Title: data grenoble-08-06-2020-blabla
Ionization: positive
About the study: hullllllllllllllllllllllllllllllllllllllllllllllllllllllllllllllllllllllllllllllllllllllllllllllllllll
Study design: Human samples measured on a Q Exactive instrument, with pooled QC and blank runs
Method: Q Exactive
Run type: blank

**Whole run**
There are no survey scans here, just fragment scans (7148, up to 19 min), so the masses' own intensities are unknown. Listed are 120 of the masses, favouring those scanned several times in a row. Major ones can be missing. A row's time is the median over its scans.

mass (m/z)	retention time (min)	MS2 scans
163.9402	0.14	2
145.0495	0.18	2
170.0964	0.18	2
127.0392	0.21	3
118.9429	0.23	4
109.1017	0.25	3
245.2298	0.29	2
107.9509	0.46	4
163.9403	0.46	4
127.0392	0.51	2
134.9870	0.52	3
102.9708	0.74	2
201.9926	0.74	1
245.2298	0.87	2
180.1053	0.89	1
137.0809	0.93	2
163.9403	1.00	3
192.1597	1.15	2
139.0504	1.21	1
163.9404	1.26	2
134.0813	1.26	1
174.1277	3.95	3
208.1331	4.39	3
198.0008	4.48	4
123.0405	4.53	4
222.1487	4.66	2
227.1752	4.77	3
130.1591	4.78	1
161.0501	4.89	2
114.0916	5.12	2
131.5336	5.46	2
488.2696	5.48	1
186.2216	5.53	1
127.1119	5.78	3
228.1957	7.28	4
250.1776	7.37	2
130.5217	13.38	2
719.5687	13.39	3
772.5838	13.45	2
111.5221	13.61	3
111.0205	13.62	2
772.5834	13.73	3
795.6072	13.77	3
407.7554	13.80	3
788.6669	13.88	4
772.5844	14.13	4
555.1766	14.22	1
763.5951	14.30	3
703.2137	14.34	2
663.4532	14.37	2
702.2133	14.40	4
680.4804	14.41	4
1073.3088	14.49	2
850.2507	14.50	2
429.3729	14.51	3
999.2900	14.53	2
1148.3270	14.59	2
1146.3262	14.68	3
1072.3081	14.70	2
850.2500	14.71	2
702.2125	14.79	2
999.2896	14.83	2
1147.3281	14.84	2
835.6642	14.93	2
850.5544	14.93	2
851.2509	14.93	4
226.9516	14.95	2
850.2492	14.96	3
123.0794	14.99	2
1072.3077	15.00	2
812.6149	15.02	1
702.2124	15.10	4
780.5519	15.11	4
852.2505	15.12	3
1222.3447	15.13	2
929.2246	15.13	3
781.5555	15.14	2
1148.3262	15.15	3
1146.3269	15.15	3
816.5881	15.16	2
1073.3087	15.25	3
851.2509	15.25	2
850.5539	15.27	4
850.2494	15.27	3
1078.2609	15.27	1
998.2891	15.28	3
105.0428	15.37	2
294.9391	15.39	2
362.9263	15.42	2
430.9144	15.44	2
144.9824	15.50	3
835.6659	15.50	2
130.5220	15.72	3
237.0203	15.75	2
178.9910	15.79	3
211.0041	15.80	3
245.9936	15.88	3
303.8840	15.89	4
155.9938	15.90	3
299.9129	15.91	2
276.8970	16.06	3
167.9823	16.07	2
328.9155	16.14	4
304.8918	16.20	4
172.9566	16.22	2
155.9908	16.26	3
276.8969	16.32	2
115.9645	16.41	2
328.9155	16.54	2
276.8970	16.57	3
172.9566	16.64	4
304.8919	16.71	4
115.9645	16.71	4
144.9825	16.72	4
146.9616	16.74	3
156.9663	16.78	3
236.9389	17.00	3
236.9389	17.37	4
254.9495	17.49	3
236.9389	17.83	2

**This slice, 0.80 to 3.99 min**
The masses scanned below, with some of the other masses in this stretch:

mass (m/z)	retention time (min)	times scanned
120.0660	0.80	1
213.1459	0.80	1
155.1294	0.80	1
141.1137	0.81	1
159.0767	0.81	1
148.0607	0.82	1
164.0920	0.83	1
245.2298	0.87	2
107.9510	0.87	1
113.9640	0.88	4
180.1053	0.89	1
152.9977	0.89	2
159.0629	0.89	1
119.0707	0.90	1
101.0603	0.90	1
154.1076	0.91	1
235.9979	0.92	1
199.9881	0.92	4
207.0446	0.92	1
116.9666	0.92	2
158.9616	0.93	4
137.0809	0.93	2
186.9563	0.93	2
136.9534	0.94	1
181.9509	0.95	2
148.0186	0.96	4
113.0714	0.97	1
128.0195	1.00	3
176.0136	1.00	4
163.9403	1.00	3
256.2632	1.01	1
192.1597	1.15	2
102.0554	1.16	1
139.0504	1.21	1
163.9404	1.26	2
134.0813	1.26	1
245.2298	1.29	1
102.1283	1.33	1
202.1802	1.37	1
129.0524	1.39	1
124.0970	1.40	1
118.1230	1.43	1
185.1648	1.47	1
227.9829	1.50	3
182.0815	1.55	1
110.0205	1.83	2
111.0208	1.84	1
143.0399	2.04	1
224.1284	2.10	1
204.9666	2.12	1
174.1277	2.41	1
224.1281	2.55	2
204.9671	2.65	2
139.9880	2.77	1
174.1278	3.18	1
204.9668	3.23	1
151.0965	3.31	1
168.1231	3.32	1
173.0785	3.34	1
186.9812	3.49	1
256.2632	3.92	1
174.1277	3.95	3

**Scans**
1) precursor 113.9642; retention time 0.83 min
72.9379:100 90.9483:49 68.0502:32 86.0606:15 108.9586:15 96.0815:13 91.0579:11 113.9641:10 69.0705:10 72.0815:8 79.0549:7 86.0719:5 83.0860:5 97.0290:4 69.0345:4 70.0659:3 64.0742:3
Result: Likely iron adduct ion: FeC2H4NO+. Confidence 0.97.

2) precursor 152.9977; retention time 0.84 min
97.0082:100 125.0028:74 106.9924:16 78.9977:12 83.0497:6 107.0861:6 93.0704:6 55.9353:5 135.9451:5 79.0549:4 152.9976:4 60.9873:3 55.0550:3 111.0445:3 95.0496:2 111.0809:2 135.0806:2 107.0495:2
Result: Likely metal adduct ion. Confidence 0.77.

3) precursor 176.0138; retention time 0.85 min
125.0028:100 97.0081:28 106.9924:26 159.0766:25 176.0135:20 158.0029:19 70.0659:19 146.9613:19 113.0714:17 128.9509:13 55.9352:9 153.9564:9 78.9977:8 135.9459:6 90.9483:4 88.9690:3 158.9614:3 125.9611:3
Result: Mass differences fit H2O to 158.0029.

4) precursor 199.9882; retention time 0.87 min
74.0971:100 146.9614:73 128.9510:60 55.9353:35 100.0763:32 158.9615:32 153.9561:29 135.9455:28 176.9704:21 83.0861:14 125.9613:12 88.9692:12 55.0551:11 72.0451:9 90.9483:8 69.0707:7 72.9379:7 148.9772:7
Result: Likely inorganic or metal-containing ion. Confidence 0.80.

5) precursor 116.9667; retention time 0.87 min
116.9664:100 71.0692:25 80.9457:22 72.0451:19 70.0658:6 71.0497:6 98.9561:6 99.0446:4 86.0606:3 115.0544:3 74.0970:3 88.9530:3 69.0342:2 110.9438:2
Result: Mass differences fit H2O to 98.9561, 2 H2O to 80.9457.

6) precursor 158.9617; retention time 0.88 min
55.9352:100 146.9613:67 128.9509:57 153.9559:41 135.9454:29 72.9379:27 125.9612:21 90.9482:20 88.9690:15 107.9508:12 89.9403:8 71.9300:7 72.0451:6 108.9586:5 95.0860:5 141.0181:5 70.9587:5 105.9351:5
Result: Likely salt cluster ion. Confidence 0.80.

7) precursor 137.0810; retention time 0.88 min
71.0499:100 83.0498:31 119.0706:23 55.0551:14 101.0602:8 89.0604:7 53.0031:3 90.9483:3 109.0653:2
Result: Ion formula C5H13O4+; adduct and structure open. Confidence 1.00.
Assigned peaks:
m/z 55.0551 C4H7+
m/z 71.0499 C4H7O+
m/z 83.0498 C5H7O+ (3 H2O lost)
m/z 89.0604 C4H9O2+ (CH4O2 lost)
m/z 101.0602 C5H9O2+ (2 H2O lost)
m/z 119.0706 C5H11O3+ (H2O lost)

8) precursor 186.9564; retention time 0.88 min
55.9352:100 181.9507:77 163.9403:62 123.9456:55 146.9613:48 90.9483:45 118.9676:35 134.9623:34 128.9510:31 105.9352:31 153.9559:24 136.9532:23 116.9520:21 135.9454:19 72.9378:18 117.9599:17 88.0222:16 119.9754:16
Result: Likely inorganic or metal-containing ion. Confidence 0.80.

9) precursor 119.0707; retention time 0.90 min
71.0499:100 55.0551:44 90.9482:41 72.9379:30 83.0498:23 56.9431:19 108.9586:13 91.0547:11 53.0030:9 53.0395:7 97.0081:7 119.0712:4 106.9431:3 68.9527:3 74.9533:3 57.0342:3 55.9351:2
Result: Ion formula C5H11O3+; adduct and structure open. May be an in-source fragment. Confidence 0.94.
Assigned peaks:
m/z 53.0030 C3HO+
m/z 53.0395 C4H5+
m/z 55.0551 C4H7+ (CH2O2 + H2O lost)
m/z 71.0499 C4H7O+ (CH4O2 lost)
m/z 83.0498 C5H7O+ (2 H2O lost)
m/z 119.0712 C5H11O3+ (precursor)

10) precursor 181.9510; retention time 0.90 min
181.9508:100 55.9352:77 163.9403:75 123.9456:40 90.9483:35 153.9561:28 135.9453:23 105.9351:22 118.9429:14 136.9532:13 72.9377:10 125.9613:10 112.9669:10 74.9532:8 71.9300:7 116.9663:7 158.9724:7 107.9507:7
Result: Likely inorganic or metal-containing ion. Confidence 0.80.

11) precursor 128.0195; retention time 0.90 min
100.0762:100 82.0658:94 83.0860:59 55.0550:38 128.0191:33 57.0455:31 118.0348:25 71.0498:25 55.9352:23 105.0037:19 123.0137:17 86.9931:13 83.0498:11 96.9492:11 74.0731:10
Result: Unknown.

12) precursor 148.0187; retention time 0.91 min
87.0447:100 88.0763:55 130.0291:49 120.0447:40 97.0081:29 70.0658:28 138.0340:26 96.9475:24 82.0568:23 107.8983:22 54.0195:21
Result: No confident match or formula.

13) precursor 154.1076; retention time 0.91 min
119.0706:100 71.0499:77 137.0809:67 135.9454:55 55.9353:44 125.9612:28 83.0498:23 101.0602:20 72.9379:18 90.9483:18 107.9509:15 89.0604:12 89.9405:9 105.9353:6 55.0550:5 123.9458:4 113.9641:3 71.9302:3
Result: C5H16NO4+; most likely C5H12O4 as [M+NH4]+. No structure assigned. Confidence 1.00. Class: Organooxygen compounds.
Assigned peaks:
m/z 55.0550 C4H7+
m/z 71.0499 C4H7O+
m/z 83.0498 C5H7O+
m/z 89.0604 C4H9O2+
m/z 101.0602 C5H9O2+ (2 H2O + NH3 lost)
m/z 119.0706 C5H11O3+ (H2O + NH3 lost)
m/z 137.0809 C5H13O4+ (NH3 lost)
Structure candidates for C5H12O4 [M+NH4]+, most likely first:
Pentaerythritol, OCC(CO)(CO)CO: 49%
2-(hydroxymethyl)butane-1,1,4-triol, OCCC(CO)C(O)O: 5%
2-Methylerythritol, CC(O)(CO)C(O)CO: 5%
none of these: 41%

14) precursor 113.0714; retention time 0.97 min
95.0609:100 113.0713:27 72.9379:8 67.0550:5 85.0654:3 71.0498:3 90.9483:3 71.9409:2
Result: C5H9N2O+; most likely C5H8N2O as [M+H]+. No structure assigned. Confidence 0.94. Class: Azoles.
Assigned peaks:
m/z 95.0609 C5H7N2+ (H2O lost)
m/z 113.0713 C5H9N2O+ (precursor)
Structure candidates for C5H8N2O [M+H]+, most likely first:
OCCc1c[nH]cn1: 25%
none of these: 75%

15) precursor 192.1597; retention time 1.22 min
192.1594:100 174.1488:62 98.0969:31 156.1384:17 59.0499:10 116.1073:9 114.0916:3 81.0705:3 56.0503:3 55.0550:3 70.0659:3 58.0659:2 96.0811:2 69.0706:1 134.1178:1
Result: C9H21NO3, seen as [M+H]+. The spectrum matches Triisopropanolamine, CC(O)CN(CC(C)O)CC(C)O (MSI level 2).
Assigned peaks:
m/z 59.0499 C3H7O+
m/z 81.0705 C6H9+
m/z 96.0811 C6H10N+
m/z 98.0969 C6H12N+
m/z 114.0916 C6H12NO+
m/z 116.1073 C6H14NO+ (C3H8O2 lost)
m/z 156.1384 C9H18NO+ (2 H2O lost)
m/z 174.1488 C9H20NO2+ (H2O lost)
m/z 192.1594 C9H22NO3+ (precursor)

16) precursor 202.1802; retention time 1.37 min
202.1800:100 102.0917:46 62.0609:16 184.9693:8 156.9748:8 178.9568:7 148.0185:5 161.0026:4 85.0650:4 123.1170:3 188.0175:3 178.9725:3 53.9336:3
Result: Ion formula probably C11H24NO2+. The call may need more than this one scan. Confidence 0.81.
Assigned peaks:
m/z 62.0609 C2H8NO+
m/z 85.0650 C5H9O+
m/z 102.0917 C5H12NO+
m/z 123.1170 C9H15+
m/z 202.1800 C11H24NO2+ (precursor)
Structure candidates for C11H23NO2 [M+H]+, most likely first:
4-Hydroxy-1-(2-hydroxyethyl)-2,2,6,6-tetramethylpiperidine, CC1(C)CC(O)CC(C)(C)N1CCO: 28%
1-(2-hydroxyethyl)-2,2,5,5-tetramethylpiperidin-4-ol, CC1(C)CN(CCO)C(C)(C)CC1O: 3%
1-(2-hydroxyethyl)-2,2,6,6-tetramethylpiperidin-3-ol, CC1(C)CCC(O)C(C)(C)N1CCO: 3%
2,2-diethyl-1-hydroxy-6,6-dimethylpiperidin-4-ol, CCC1(CC)CC(O)CC(C)(C)N1O: 3%
1-(2-hydroxyethyl)-2,2,5,6-tetramethylpiperidin-4-ol, CC1C(O)CC(C)(C)N(CCO)C1C: 3%
none of these: 60%

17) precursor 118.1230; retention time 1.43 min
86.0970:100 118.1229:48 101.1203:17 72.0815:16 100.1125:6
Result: Ion formula C6H16NO+; adduct and structure open. Confidence 1.00.
Assigned peaks:
m/z 72.0815 C4H10N+ (C2H6O lost)
m/z 86.0970 C5H12N+ (CH4O lost)
m/z 100.1125 C6H14N+ (H2O lost)
m/z 118.1229 C6H16NO+ (precursor)
Structure candidates for C6H15NO [M+H]+, most likely first:
N,N-diethylethanamine oxide, CC[N+]([O-])(CC)CC: 10%
none of these: 90%

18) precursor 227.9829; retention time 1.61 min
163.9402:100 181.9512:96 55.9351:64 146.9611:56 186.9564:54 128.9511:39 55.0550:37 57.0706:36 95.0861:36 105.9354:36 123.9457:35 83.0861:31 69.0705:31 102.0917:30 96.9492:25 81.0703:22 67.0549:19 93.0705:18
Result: Likely inorganic or metal-containing ion. Confidence 0.80.

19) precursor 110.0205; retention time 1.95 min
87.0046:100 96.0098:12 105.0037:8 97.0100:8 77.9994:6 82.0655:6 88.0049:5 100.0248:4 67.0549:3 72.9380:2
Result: Likely inorganic or metal-containing ion. Confidence 0.91.

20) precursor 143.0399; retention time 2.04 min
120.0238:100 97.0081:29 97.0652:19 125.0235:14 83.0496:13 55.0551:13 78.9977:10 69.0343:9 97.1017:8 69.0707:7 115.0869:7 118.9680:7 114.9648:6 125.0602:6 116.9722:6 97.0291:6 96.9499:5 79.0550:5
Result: Unknown.

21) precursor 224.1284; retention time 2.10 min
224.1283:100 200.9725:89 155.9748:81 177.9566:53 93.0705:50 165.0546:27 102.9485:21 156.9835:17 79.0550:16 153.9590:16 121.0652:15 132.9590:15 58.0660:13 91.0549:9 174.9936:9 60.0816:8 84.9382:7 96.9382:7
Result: Ion formula probably C12H18NO3+. The call may need more than this one scan. Much of the strong signal is not assigned to this ion.

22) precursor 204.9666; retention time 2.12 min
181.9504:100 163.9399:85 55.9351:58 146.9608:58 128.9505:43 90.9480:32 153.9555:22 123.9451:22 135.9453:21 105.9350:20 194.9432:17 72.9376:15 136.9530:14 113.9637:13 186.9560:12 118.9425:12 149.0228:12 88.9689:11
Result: Likely inorganic or metal-containing ion. Confidence 0.80.

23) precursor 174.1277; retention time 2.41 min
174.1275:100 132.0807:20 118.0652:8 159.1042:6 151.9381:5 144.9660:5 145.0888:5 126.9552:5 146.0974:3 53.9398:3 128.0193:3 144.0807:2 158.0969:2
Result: Ion formula C12H16N+; adduct and structure open. Confidence 1.00.
Assigned peaks:
m/z 118.0652 C8H8N+ (C4H8 lost)
m/z 132.0807 C9H10N+ (C3H6 lost)
m/z 144.0807 C10H10N+ (C2H6 lost)
m/z 145.0888 C10H11N+•
m/z 146.0974 C10H12N+ (C2H4 lost)
m/z 158.0969 C11H12N+ (CH4 lost)
m/z 159.1042 C11H13N+•
m/z 174.1275 C12H16N+ (precursor)
Structure candidates for C12H15N [M+H]+, most likely first:
2,2,4-Trimethyl-1,2-dihydroquinoline, CC1=CC(C)(C)Nc2ccccc21: 31%
none of these: 69%

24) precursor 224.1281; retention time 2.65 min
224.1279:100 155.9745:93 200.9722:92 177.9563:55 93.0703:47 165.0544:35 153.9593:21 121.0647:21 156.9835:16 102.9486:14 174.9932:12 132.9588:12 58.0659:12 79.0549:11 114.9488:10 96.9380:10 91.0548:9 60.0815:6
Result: Ion formula probably C12H18NO3+. Much of the strong signal is not assigned to this ion.

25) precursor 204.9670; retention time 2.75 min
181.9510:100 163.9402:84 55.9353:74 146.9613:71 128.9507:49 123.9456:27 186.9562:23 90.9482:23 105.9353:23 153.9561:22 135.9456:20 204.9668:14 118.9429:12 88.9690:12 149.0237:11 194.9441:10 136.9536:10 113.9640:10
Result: Likely inorganic or metal-containing ion. Confidence 0.80.

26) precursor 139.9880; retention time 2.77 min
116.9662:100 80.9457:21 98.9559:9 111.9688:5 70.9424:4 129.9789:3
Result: Likely inorganic or metal-containing ion. Confidence 0.80.

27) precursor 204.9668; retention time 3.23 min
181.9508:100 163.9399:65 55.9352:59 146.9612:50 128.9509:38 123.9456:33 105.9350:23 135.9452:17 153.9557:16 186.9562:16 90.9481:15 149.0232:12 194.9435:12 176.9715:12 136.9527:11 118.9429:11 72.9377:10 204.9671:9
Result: Likely inorganic or metal-containing ion. Confidence 0.80.

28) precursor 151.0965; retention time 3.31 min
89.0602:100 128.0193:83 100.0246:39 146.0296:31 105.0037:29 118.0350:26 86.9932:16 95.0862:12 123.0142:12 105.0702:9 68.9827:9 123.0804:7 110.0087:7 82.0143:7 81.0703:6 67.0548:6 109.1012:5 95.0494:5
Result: Likely Triethylene glycol, OCCOCCOCCO (C6H14O4, [M+H]+). Much of the strong signal is not assigned to this ion.

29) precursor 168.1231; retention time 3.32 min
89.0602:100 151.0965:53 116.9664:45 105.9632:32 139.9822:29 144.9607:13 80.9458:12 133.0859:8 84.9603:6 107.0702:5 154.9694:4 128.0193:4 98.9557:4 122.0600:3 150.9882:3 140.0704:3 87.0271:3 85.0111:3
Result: Comes out with scan 28, and together they fit one molecule, C6H14O4, as [M+H]+ there and [M+NH4]+ here. So this ion is probably C6H18NO4+.
Assigned peaks:
m/z 89.0602 C4H9O2+
m/z 107.0702 C4H11O3+ (C2H7NO lost)
m/z 133.0859 C6H13O3+ (H2O + NH3 lost)
m/z 151.0965 C6H15O4+ (NH3 lost)
Structure candidates for C6H14O4 [M+NH4]+, most likely first:
Triethylene glycol, OCCOCCOCCO: 55%
none of these: 45%

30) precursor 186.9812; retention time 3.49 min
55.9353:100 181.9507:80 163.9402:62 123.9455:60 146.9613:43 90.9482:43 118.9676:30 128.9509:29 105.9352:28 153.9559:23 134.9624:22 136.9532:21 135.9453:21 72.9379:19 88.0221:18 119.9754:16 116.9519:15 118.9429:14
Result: Likely inorganic or metal-containing ion. Confidence 0.80.

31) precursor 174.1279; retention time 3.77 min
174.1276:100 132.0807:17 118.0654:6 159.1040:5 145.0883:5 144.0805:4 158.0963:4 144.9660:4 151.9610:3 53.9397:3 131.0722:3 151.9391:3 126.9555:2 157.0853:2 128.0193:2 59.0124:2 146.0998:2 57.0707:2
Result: C12H16N+; most likely C12H15N as [M+H]+. No structure assigned. This scan alone may not settle the call. Confidence 0.70.
Assigned peaks:
m/z 57.0707 C4H9+
m/z 118.0654 C8H8N+ (C4H8 lost)
m/z 132.0807 C9H10N+ (C3H6 lost)
m/z 144.0805 C10H10N+ (C2H6 lost)
m/z 145.0883 C10H11N+•
m/z 158.0963 C11H12N+ (CH4 lost)
m/z 159.1040 C11H13N+•
m/z 174.1276 C12H16N+ (precursor)
Structure candidates for C12H15N [M+H]+, most likely first:
2,2,4-Trimethyl-1,2-dihydroquinoline, CC1=CC(C)(C)Nc2ccccc21: 24%
none of these: 76%

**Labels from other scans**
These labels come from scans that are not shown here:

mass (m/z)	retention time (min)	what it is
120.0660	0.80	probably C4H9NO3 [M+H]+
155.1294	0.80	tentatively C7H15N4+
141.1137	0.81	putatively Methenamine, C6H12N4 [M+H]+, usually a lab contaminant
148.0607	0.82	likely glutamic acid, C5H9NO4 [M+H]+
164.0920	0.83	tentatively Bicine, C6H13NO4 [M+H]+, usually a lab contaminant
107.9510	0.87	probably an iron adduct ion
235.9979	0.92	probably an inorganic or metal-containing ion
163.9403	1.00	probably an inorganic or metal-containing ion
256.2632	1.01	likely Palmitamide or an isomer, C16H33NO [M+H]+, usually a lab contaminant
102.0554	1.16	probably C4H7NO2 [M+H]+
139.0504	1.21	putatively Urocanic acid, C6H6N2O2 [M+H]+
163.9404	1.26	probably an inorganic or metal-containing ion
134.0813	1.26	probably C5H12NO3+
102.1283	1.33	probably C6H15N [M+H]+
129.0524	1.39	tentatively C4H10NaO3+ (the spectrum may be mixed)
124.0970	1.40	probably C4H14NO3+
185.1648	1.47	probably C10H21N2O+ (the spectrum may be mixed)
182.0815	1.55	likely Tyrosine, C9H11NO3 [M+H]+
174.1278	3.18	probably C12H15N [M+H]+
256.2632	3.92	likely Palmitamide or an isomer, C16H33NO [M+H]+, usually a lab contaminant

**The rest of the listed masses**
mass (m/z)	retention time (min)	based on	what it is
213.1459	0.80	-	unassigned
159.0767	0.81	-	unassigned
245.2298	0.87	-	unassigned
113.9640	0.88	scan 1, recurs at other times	probably an iron adduct ion (perhaps background, or a peak's tail)
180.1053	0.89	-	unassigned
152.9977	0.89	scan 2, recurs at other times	probably a metal adduct ion (perhaps background, or a peak's tail)
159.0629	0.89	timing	probably [M+Na]+ of the molecule that gives 154.1076 (C5H12O4)
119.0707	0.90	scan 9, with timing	probably [M+H-H2O]+ of the molecule that gives 154.1076 (C5H12O4)
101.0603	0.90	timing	probably [M+H-2H2O]+ of the molecule that gives 154.1076 (C5H12O4)
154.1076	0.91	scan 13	probably C5H12O4 [M+NH4]+
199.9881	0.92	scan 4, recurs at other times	probably an inorganic or metal-containing ion (perhaps background, or a peak's tail)
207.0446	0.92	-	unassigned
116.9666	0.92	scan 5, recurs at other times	unassigned (perhaps background, or a peak's tail)
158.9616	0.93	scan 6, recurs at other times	probably a salt cluster ion (perhaps background, or a peak's tail)
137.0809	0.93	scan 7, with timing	probably [M+H]+ of the molecule that gives 154.1076 (C5H12O4)
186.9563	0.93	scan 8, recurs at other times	probably an inorganic or metal-containing ion (perhaps background, or a peak's tail)
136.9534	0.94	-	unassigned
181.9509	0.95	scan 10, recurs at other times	probably an inorganic or metal-containing ion (perhaps background, or a peak's tail)
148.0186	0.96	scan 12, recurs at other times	unassigned (perhaps background, or a peak's tail)
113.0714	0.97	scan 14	probably C5H8N2O [M+H]+
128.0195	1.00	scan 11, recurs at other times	unassigned (perhaps background, or a peak's tail)
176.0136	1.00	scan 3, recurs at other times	unassigned (perhaps background, or a peak's tail)
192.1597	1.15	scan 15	putatively Triisopropanolamine, C9H21NO3 [M+H]+, usually a lab contaminant
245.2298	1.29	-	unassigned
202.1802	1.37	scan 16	tentatively C11H24NO2+
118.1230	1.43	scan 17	C6H16NO+
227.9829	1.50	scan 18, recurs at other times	probably an inorganic or metal-containing ion (perhaps background, or a peak's tail)
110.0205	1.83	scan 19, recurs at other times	probably an inorganic or metal-containing ion (perhaps background, or a peak's tail)
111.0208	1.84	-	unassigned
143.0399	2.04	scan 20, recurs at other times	unassigned (perhaps background, or a peak's tail)
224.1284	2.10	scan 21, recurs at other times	tentatively C12H18NO3+ (the spectrum may be mixed) (perhaps background, or a peak's tail)
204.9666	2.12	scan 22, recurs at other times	probably an inorganic or metal-containing ion (perhaps background, or a peak's tail)
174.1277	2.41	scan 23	C12H16N+
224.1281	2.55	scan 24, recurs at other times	tentatively C12H18NO3+ (the spectrum may be mixed) (perhaps background, or a peak's tail)
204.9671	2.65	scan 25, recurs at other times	probably an inorganic or metal-containing ion (perhaps background, or a peak's tail)
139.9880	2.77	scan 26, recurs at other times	probably an inorganic or metal-containing ion (perhaps background, or a peak's tail)
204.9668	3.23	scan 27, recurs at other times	probably an inorganic or metal-containing ion (perhaps background, or a peak's tail)
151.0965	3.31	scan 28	likely Triethylene glycol, C6H14O4 [M+H]+ (the spectrum may be mixed), usually a lab contaminant
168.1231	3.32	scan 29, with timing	probably [M+NH4]+ of the molecule that gives 151.0965 (likely Triethylene glycol), usually a lab contaminant
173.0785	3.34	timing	probably [M+Na]+ of the molecule that gives 151.0965 (likely Triethylene glycol), usually a lab contaminant
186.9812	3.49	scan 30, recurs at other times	probably an inorganic or metal-containing ion (perhaps background, or a peak's tail)
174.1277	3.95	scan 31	probably C12H15N [M+H]+

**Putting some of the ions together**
- At 0.91 min, 5 masses probably come from one molecule, C5H12O4: 154.1076 [M+NH4]+, 137.0809 [M+H]+, 159.0629 [M+Na]+, 119.0707 [M+H-H2O]+ and 101.0603 [M+H-2H2O]+.
- At 3.31 min, 3 masses probably come from one molecule, likely Triethylene glycol (C6H14O4), usually a lab contaminant: 151.0965 [M+H]+, 173.0785 [M+Na]+ and 168.1231 [M+NH4]+.